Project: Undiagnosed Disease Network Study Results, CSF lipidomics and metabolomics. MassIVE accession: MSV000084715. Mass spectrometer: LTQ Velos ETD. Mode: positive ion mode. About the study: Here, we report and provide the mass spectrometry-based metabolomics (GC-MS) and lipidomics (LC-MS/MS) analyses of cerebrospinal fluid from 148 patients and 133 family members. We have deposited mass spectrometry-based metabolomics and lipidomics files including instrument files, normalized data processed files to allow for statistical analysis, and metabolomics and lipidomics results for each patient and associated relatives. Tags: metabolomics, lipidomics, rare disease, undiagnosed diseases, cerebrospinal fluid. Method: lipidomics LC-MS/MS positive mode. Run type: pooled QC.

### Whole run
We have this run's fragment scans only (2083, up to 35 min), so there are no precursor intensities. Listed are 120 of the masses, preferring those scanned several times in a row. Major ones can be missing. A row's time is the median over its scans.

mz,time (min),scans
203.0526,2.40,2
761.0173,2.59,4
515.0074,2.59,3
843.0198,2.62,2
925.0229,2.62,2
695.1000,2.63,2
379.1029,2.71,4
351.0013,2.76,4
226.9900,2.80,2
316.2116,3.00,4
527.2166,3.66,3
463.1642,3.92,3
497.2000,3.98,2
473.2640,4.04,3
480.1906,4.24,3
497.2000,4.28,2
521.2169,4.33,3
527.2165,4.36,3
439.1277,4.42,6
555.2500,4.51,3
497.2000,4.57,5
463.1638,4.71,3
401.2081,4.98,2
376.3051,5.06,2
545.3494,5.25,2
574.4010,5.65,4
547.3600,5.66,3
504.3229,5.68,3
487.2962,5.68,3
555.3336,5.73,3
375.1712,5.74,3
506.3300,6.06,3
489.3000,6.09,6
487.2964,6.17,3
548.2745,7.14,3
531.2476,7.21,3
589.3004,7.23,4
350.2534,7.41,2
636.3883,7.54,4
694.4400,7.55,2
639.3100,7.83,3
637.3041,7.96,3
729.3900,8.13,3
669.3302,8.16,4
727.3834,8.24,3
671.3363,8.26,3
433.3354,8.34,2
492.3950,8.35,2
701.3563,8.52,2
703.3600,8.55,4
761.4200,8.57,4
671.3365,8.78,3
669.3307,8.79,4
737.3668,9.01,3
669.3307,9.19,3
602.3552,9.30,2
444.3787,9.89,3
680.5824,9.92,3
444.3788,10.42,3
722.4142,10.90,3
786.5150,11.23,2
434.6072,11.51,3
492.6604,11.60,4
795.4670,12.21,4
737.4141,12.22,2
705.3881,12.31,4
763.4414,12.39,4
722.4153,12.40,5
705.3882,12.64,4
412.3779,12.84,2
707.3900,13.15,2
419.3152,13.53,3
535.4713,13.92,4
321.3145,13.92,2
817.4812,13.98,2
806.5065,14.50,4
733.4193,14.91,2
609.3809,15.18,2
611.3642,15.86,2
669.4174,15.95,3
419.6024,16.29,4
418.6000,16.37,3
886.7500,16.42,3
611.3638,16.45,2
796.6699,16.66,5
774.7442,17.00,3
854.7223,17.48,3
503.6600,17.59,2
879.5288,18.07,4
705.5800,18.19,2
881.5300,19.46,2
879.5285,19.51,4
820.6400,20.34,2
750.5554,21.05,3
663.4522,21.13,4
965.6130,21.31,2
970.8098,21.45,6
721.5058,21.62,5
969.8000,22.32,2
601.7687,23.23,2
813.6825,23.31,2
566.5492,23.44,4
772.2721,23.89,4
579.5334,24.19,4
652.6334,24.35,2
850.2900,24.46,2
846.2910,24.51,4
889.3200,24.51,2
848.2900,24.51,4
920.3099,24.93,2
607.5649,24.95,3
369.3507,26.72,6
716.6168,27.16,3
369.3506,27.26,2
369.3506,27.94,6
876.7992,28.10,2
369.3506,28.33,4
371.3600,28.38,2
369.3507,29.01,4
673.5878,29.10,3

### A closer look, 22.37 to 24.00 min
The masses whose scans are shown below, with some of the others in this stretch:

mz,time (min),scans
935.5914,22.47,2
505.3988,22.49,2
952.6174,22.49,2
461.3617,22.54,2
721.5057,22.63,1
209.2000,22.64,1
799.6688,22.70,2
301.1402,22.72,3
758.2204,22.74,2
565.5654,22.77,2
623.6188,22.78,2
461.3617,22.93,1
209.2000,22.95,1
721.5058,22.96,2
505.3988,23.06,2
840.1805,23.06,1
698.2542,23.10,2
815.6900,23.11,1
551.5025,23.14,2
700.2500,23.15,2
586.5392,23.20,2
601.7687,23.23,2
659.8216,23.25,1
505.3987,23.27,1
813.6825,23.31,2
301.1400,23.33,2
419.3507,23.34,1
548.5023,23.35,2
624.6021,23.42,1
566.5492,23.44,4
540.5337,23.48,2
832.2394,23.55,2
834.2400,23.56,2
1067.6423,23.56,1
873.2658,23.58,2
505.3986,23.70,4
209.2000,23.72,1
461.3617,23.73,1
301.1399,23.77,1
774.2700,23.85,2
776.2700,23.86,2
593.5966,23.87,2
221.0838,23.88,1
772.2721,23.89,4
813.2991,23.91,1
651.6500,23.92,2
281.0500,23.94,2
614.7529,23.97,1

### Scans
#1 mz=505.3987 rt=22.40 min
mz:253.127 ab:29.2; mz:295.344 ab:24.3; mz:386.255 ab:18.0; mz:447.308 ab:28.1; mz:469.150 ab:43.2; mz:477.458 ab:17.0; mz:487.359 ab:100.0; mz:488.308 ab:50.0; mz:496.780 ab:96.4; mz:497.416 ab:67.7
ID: Tentative composition C30H53N2O4+. A better scan would help confirm this. Some main peaks are unassigned, so the spectrum may be mixed.

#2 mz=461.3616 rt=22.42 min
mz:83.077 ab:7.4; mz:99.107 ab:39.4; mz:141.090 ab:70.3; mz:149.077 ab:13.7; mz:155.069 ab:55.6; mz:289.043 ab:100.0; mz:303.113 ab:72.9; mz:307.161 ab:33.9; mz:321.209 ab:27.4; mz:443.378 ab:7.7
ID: Composition C29H49O4+; not identified further. A better scan would help confirm this. Some main peaks are unassigned, so the spectrum may be mixed.

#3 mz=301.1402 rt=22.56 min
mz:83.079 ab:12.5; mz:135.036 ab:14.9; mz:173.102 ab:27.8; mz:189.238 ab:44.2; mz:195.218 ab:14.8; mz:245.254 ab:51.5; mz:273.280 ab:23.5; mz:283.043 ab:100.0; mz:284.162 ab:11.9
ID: Composition C16H22NaO4+; not identified further. Another ion of the same compound would help confirm this.

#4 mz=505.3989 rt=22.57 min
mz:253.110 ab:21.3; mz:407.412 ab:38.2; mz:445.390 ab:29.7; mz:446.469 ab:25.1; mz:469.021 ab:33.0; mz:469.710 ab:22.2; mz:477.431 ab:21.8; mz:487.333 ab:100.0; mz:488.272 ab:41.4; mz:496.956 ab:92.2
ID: Tentative composition C30H53N2O4+. A better scan would help confirm this.

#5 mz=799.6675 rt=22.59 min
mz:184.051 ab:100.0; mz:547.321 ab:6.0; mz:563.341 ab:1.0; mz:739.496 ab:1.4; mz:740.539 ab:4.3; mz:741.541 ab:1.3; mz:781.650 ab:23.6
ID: Tentative composition C46H92N2O6P+. A better scan would help confirm this. (p = 0.70)

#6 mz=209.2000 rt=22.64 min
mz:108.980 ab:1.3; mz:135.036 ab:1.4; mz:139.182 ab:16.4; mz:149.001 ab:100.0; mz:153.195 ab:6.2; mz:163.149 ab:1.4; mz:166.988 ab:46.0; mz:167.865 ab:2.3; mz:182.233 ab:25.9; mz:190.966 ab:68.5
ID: Composition C13H25N2+; not identified further. A better scan would help confirm this. Some main peaks are unassigned, so the spectrum may be mixed.

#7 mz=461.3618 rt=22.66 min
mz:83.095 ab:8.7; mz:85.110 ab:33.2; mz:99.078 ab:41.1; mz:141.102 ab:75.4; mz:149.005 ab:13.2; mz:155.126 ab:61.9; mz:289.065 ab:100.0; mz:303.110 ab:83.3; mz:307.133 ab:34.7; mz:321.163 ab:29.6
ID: Composition C29H49O4+; not identified further. A better scan would help confirm this. Some main peaks are unassigned, so the spectrum may be mixed.

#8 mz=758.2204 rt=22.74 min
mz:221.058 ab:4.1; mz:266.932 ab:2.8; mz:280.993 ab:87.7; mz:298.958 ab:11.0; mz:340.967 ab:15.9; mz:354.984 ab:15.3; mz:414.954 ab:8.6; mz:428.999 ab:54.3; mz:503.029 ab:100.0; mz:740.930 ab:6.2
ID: Likely siloxane background ion. A better scan would help confirm this. (p = 0.93)

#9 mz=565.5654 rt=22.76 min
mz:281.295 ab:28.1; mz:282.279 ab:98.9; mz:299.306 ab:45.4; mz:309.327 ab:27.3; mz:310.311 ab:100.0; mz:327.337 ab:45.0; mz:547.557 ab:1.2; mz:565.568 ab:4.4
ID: Likely N-[2-(hexadecanoylamino)ethyl]octadecanamide, CCCCCCCCCCCCCCCCCC(=O)NCCNC(=O)CCCCCCCCCCCCCCC or a close isomer (C36H72N2O2, [M+H]+). (p = 0.73). Likely class: Fatty Acyls.
Peak formulas, by exact mass:
- m/z 281.295 C18H37N2+
- m/z 282.279 C18H36NO+
- m/z 299.306 C18H39N2O+
- m/z 309.327 C20H41N2+
- m/z 310.311 C20H40NO+
- m/z 327.337 C20H43N2O+
- m/z 565.568 C36H73N2O2+ (precursor)

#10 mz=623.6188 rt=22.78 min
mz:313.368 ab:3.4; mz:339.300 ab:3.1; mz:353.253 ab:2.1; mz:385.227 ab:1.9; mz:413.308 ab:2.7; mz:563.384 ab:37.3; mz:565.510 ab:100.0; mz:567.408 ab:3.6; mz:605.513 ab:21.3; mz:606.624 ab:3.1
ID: Likely inorganic or metal-containing ion. A better scan would help confirm this. (p = 0.78)

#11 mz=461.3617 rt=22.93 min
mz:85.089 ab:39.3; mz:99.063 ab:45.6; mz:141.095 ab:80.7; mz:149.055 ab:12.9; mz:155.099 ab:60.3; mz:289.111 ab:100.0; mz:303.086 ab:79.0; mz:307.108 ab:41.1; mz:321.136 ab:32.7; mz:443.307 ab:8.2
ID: Composition C29H49O4+; not identified further. A better scan would help confirm this. Some main peaks are unassigned, so the spectrum may be mixed.

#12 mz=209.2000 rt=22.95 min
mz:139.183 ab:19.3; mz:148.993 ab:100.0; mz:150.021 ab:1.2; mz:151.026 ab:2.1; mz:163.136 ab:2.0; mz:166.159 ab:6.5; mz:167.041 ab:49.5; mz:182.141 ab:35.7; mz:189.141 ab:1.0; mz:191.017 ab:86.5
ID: Composition C13H25N2+; not identified further. A better scan would help confirm this. Some main peaks are unassigned, so the spectrum may be mixed.

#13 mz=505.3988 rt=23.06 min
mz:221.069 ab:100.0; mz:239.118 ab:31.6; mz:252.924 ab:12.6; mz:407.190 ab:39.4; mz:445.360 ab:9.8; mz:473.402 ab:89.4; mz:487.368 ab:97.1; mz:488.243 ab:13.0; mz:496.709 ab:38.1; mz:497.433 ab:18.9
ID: Tentative composition C30H53N2O4+. A better scan would help confirm this. (p = 0.85).
Peak formulas, by exact mass:
- m/z 239.118 C15H15N2O+

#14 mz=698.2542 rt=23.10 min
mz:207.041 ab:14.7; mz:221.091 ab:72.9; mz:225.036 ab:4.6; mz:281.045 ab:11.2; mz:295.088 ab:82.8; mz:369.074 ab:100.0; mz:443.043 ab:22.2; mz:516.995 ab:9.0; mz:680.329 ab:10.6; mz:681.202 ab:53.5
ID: Likely siloxane background ion. A better scan would help confirm this. (p = 0.93)

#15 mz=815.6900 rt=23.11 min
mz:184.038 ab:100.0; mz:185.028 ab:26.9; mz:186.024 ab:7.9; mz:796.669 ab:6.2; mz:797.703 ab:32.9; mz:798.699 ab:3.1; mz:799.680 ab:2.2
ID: Tentatively the lipid SM 42:2;O2 (C47H93N2O6P, [M+H]+). The selected precursor is its M+2 isotope peak. (p = 0.56)

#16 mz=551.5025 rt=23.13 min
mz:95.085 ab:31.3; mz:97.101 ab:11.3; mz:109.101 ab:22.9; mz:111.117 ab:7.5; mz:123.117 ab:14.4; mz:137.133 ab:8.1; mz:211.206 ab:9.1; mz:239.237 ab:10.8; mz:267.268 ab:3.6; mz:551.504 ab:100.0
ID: Composition C35H67O4+; not identified further. (p = 1.00). Likely class: Glycerolipids.
Peak formulas, by exact mass:
- m/z 95.085 C7H11+
- m/z 97.101 C7H13+
- m/z 109.101 C8H13+
- m/z 111.117 C8H15+
- m/z 123.117 C9H15+
- m/z 137.133 C10H17+
- m/z 211.206 C14H27O+
- m/z 239.237 C16H31O+
- m/z 267.268 C18H35O+
- m/z 551.504 C35H67O4+ (precursor)

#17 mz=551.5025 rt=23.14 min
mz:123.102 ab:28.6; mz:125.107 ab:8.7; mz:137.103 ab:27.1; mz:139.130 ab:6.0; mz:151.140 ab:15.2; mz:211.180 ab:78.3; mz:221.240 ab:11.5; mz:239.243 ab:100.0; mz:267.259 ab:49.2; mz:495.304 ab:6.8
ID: Composition C35H67O4+; not identified further. A better scan would help confirm this.

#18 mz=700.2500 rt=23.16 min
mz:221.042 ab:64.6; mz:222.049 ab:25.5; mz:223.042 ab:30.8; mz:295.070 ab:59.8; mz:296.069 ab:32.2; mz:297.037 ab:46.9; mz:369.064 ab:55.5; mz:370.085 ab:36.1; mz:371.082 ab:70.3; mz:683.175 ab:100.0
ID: Likely siloxane background ion. A better scan would help confirm this. (p = 0.93)

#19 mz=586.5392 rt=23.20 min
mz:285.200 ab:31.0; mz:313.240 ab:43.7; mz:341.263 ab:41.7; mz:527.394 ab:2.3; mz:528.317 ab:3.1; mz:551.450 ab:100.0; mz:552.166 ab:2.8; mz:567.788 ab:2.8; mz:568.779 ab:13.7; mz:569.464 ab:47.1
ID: Tentative composition C35H72NO5+. A better scan would help confirm this. Some main peaks are unassigned, so the spectrum may be mixed.

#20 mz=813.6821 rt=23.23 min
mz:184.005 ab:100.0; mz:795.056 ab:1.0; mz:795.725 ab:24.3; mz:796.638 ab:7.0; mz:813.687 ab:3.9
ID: Likely the lipid SM 42:2;O2 (C47H93N2O6P, [M+H]+). A better scan would help confirm this. (p = 0.80)

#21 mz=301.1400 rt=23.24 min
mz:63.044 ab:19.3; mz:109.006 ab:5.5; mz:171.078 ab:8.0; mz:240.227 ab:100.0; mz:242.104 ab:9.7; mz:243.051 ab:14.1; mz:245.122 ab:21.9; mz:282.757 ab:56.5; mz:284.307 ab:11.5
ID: Composition C16H22NaO4+; not identified further. Another ion of the same compound would help confirm this.

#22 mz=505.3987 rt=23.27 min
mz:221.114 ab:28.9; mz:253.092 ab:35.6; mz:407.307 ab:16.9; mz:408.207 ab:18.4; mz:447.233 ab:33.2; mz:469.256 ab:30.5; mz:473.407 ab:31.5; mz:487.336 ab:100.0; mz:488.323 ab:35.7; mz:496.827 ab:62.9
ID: Tentative composition C30H53N2O4+. A better scan would help confirm this. Some main peaks are unassigned, so the spectrum may be mixed.

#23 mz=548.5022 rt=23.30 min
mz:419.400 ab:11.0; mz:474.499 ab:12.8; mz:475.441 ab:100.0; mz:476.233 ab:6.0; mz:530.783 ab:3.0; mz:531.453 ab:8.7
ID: Tentative composition C35H66NO3+. A better scan would help confirm this. (p = 0.72)

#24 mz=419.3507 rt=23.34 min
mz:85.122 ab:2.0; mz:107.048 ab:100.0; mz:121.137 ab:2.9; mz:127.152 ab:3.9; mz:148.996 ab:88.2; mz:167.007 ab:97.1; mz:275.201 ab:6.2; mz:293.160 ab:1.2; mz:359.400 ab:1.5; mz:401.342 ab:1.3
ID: Tentative composition C27H47O3+. A better scan would help confirm this. Some main peaks are unassigned, so the spectrum may be mixed.

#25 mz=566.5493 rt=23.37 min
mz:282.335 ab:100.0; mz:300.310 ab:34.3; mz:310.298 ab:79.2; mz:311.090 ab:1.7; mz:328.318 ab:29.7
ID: Tentative composition C36H72NO3+. A better scan would help confirm this. Some main peaks are unassigned, so the spectrum may be mixed.

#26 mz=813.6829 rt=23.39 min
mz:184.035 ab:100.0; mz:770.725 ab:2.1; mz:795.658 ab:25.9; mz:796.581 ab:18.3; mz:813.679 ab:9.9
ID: Tentative composition C47H94N2O6P+. Some main peaks are unassigned, so the spectrum may be mixed.

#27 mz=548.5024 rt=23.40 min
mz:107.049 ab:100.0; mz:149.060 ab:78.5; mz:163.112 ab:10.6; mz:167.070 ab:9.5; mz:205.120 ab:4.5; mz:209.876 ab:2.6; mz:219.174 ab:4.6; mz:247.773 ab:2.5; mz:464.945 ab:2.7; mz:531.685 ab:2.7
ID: Likely Irganox 1076, CCCCCCCCCCCCCCCCCCOC(=O)CCc1cc(C(C)(C)C)c(O)c(C(C)(C)C)c1 or a close isomer (C35H62O3, [M+NH4]+). (p = 0.81). Likely class: Fatty Acyls.
Peak formulas, by exact mass:
- m/z 107.049 C7H7O+
- m/z 149.060 C9H9O2+
- m/z 163.112 C11H15O+
- m/z 167.070 C9H11O3+
- m/z 219.174 C15H23O+

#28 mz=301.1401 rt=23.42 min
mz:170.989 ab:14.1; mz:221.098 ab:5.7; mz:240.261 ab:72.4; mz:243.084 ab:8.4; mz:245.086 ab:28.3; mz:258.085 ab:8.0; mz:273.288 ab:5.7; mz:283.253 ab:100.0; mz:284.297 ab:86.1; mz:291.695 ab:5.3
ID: Composition C16H22NaO4+; not identified further. Another ion of the same compound would help confirm this.

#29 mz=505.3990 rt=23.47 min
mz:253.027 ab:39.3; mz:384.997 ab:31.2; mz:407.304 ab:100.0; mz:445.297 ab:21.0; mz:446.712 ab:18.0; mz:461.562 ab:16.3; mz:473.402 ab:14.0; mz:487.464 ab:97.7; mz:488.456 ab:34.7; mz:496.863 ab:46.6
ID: Tentative composition C30H53N2O4+. A better scan would help confirm this.

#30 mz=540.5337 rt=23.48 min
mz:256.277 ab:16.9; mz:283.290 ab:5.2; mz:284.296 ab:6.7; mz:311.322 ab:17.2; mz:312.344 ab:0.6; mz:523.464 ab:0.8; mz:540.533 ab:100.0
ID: Composition C34H70NO3+; not identified further. A better scan would help confirm this. (p = 0.97).
Peak formulas, by exact mass:
- m/z 284.296 C18H38NO+
- m/z 540.533 C34H70NO3+ (precursor)

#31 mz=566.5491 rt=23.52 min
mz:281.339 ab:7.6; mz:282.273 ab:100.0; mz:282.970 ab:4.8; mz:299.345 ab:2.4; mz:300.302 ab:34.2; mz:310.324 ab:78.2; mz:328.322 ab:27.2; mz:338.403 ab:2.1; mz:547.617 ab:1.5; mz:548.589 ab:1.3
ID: Composition C36H72NO3+; not identified further. A better scan would help confirm this. (p = 0.95).
Peak formulas, by exact mass:
- m/z 328.322 C20H42NO2+

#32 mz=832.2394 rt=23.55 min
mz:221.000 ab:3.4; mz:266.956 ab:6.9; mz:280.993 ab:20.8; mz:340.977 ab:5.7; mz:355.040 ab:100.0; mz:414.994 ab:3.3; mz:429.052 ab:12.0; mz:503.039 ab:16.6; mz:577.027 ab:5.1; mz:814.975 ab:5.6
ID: Likely siloxane background ion. A better scan would help confirm this. (p = 0.93)

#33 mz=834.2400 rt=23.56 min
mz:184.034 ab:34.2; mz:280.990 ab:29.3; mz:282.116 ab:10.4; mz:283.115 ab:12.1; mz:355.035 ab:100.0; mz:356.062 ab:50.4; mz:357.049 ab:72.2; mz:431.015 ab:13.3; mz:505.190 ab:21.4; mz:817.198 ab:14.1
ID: Likely siloxane background ion. A better scan would help confirm this. (p = 0.93)

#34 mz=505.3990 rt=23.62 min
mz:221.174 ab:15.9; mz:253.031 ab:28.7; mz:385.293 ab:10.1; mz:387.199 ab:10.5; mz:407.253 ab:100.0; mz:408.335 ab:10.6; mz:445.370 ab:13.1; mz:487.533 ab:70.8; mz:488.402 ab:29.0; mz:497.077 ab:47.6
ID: Tentative composition C30H53N2O4+. A better scan would help confirm this. Some main peaks are unassigned, so the spectrum may be mixed.

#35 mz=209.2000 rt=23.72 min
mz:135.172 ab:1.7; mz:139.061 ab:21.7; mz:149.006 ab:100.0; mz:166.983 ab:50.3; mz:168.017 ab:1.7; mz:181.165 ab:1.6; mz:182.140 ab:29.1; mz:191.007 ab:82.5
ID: Tentative composition C13H25N2+. A better scan would help confirm this. Some main peaks are unassigned, so the spectrum may be mixed.

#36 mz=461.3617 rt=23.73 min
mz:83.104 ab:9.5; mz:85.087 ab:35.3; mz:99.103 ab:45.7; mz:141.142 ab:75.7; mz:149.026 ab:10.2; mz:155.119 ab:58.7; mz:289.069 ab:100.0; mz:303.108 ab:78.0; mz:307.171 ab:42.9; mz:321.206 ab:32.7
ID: Composition C29H49O4+; not identified further. A better scan would help confirm this. Some main peaks are unassigned, so the spectrum may be mixed.

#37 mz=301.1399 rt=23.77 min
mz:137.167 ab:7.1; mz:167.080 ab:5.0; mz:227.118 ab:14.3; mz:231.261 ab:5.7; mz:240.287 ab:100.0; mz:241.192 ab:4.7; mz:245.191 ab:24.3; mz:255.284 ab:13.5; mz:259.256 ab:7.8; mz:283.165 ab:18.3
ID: Tentative composition C16H22NaO4+. A better scan would help confirm this.

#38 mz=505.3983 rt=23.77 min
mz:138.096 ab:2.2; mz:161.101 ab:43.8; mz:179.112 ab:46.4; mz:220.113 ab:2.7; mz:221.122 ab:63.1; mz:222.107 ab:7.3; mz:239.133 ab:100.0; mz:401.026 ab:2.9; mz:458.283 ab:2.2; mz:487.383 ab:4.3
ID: Tentative composition C30H53N2O4+. A better scan would help confirm this. (p = 0.78)

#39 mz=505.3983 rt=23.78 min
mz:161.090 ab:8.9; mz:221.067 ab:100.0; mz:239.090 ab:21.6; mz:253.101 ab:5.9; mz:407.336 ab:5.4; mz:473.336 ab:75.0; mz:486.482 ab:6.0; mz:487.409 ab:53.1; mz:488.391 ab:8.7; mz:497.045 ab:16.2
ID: Tentative composition C30H53N2O4+. A better scan would help confirm this. Some main peaks are unassigned, so the spectrum may be mixed.

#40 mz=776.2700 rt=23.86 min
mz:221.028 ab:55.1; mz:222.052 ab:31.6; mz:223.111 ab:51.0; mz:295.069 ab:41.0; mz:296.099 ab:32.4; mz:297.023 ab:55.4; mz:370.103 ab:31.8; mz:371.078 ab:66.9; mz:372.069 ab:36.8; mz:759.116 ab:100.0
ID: Likely siloxane background ion. A better scan would help confirm this. (p = 0.93)

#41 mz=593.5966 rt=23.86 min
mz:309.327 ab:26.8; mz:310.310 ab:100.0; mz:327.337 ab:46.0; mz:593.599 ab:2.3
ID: Likely CCCCCCCCCCCCCCCCCC(=O)NCCNC(=O)CCCCCCCCCCCCCCCCC or a close isomer (C38H76N2O2, [M+H]+). (p = 0.75). Likely class: Fatty Acyls.
Peak formulas, by exact mass:
- m/z 309.327 C20H41N2+
- m/z 310.310 C20H40NO+
- m/z 327.337 C20H43N2O+
- m/z 593.599 C38H77N2O2+ (precursor)

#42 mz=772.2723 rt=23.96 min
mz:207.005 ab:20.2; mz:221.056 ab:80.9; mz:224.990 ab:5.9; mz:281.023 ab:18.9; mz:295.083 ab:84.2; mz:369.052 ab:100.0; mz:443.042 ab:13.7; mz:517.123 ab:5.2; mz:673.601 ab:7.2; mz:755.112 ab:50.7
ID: Likely siloxane background ion. A better scan would help confirm this. (p = 0.93)

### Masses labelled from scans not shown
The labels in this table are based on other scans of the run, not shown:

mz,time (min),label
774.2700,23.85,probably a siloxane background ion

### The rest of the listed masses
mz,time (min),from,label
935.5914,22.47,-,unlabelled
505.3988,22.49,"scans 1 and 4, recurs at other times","tentatively C30H53N2O4+ (the spectrum may be mixed) (perhaps background, or a peak's tail)"
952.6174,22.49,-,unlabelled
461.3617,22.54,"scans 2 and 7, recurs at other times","probably C29H49O4+ (the spectrum may be mixed) (perhaps background, or a peak's tail)"
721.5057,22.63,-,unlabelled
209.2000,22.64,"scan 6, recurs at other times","probably C13H25N2+ (the spectrum may be mixed) (perhaps background, or a peak's tail)"
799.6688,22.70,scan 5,tentatively C46H92N2O6P+
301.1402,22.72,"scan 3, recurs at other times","probably C16H22NaO4+ (perhaps background, or a peak's tail)"
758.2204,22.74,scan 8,probably a siloxane background ion
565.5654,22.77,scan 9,"likely N-[2-(hexadecanoylamino)ethyl]octadecanamide or an isomer, C36H72N2O2 [M+H]+, usually a lab contaminant"
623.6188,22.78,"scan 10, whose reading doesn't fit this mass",unlabelled
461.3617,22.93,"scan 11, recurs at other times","probably C29H49O4+ (the spectrum may be mixed) (perhaps background, or a peak's tail)"
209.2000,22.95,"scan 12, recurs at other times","probably C13H25N2+ (the spectrum may be mixed) (perhaps background, or a peak's tail)"
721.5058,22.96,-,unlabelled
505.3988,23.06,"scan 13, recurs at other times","tentatively C30H53N2O4+ (perhaps background, or a peak's tail)"
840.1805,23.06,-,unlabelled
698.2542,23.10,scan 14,probably a siloxane background ion
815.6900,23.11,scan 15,perhaps an isotope peak of C47H94N2O6P+
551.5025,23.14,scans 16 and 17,C35H67O4+
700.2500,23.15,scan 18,probably a siloxane background ion
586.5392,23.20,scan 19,tentatively C35H72NO5+ (the spectrum may be mixed)
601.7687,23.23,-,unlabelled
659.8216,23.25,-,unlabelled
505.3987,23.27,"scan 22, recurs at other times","tentatively C30H53N2O4+ (the spectrum may be mixed) (perhaps background, or a peak's tail)"
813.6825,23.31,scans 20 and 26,"likely SM 42:2;O2, C47H93N2O6P [M+H]+"
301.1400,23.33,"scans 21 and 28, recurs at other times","probably C16H22NaO4+ (perhaps background, or a peak's tail)"
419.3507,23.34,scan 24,tentatively C27H47O3+ (the spectrum may be mixed)
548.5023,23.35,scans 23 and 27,"likely Irganox 1076 or an isomer, C35H62O3 [M+NH4]+, usually a lab contaminant"
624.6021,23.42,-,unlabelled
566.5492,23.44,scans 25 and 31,tentatively C36H72NO3+ (the spectrum may be mixed)
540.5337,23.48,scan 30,probably C34H70NO3+
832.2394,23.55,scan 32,probably a siloxane background ion
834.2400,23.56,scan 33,probably a siloxane background ion
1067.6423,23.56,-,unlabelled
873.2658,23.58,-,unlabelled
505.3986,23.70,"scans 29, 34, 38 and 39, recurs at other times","tentatively C30H53N2O4+ (perhaps background, or a peak's tail)"
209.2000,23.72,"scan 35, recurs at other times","tentatively C13H25N2+ (the spectrum may be mixed) (perhaps background, or a peak's tail)"
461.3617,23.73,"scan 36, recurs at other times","probably C29H49O4+ (the spectrum may be mixed) (perhaps background, or a peak's tail)"
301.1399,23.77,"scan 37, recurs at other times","tentatively C16H22NaO4+ (perhaps background, or a peak's tail)"
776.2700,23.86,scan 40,probably a siloxane background ion
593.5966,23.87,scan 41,"likely CCCCCCCCCCCCCCCCCC(=O)NCCNC(=O)CCCCCCCCCCCCCCCCC or an isomer, C38H76N2O2 [M+H]+, usually a lab contaminant"
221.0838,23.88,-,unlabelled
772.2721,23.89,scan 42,probably a siloxane background ion
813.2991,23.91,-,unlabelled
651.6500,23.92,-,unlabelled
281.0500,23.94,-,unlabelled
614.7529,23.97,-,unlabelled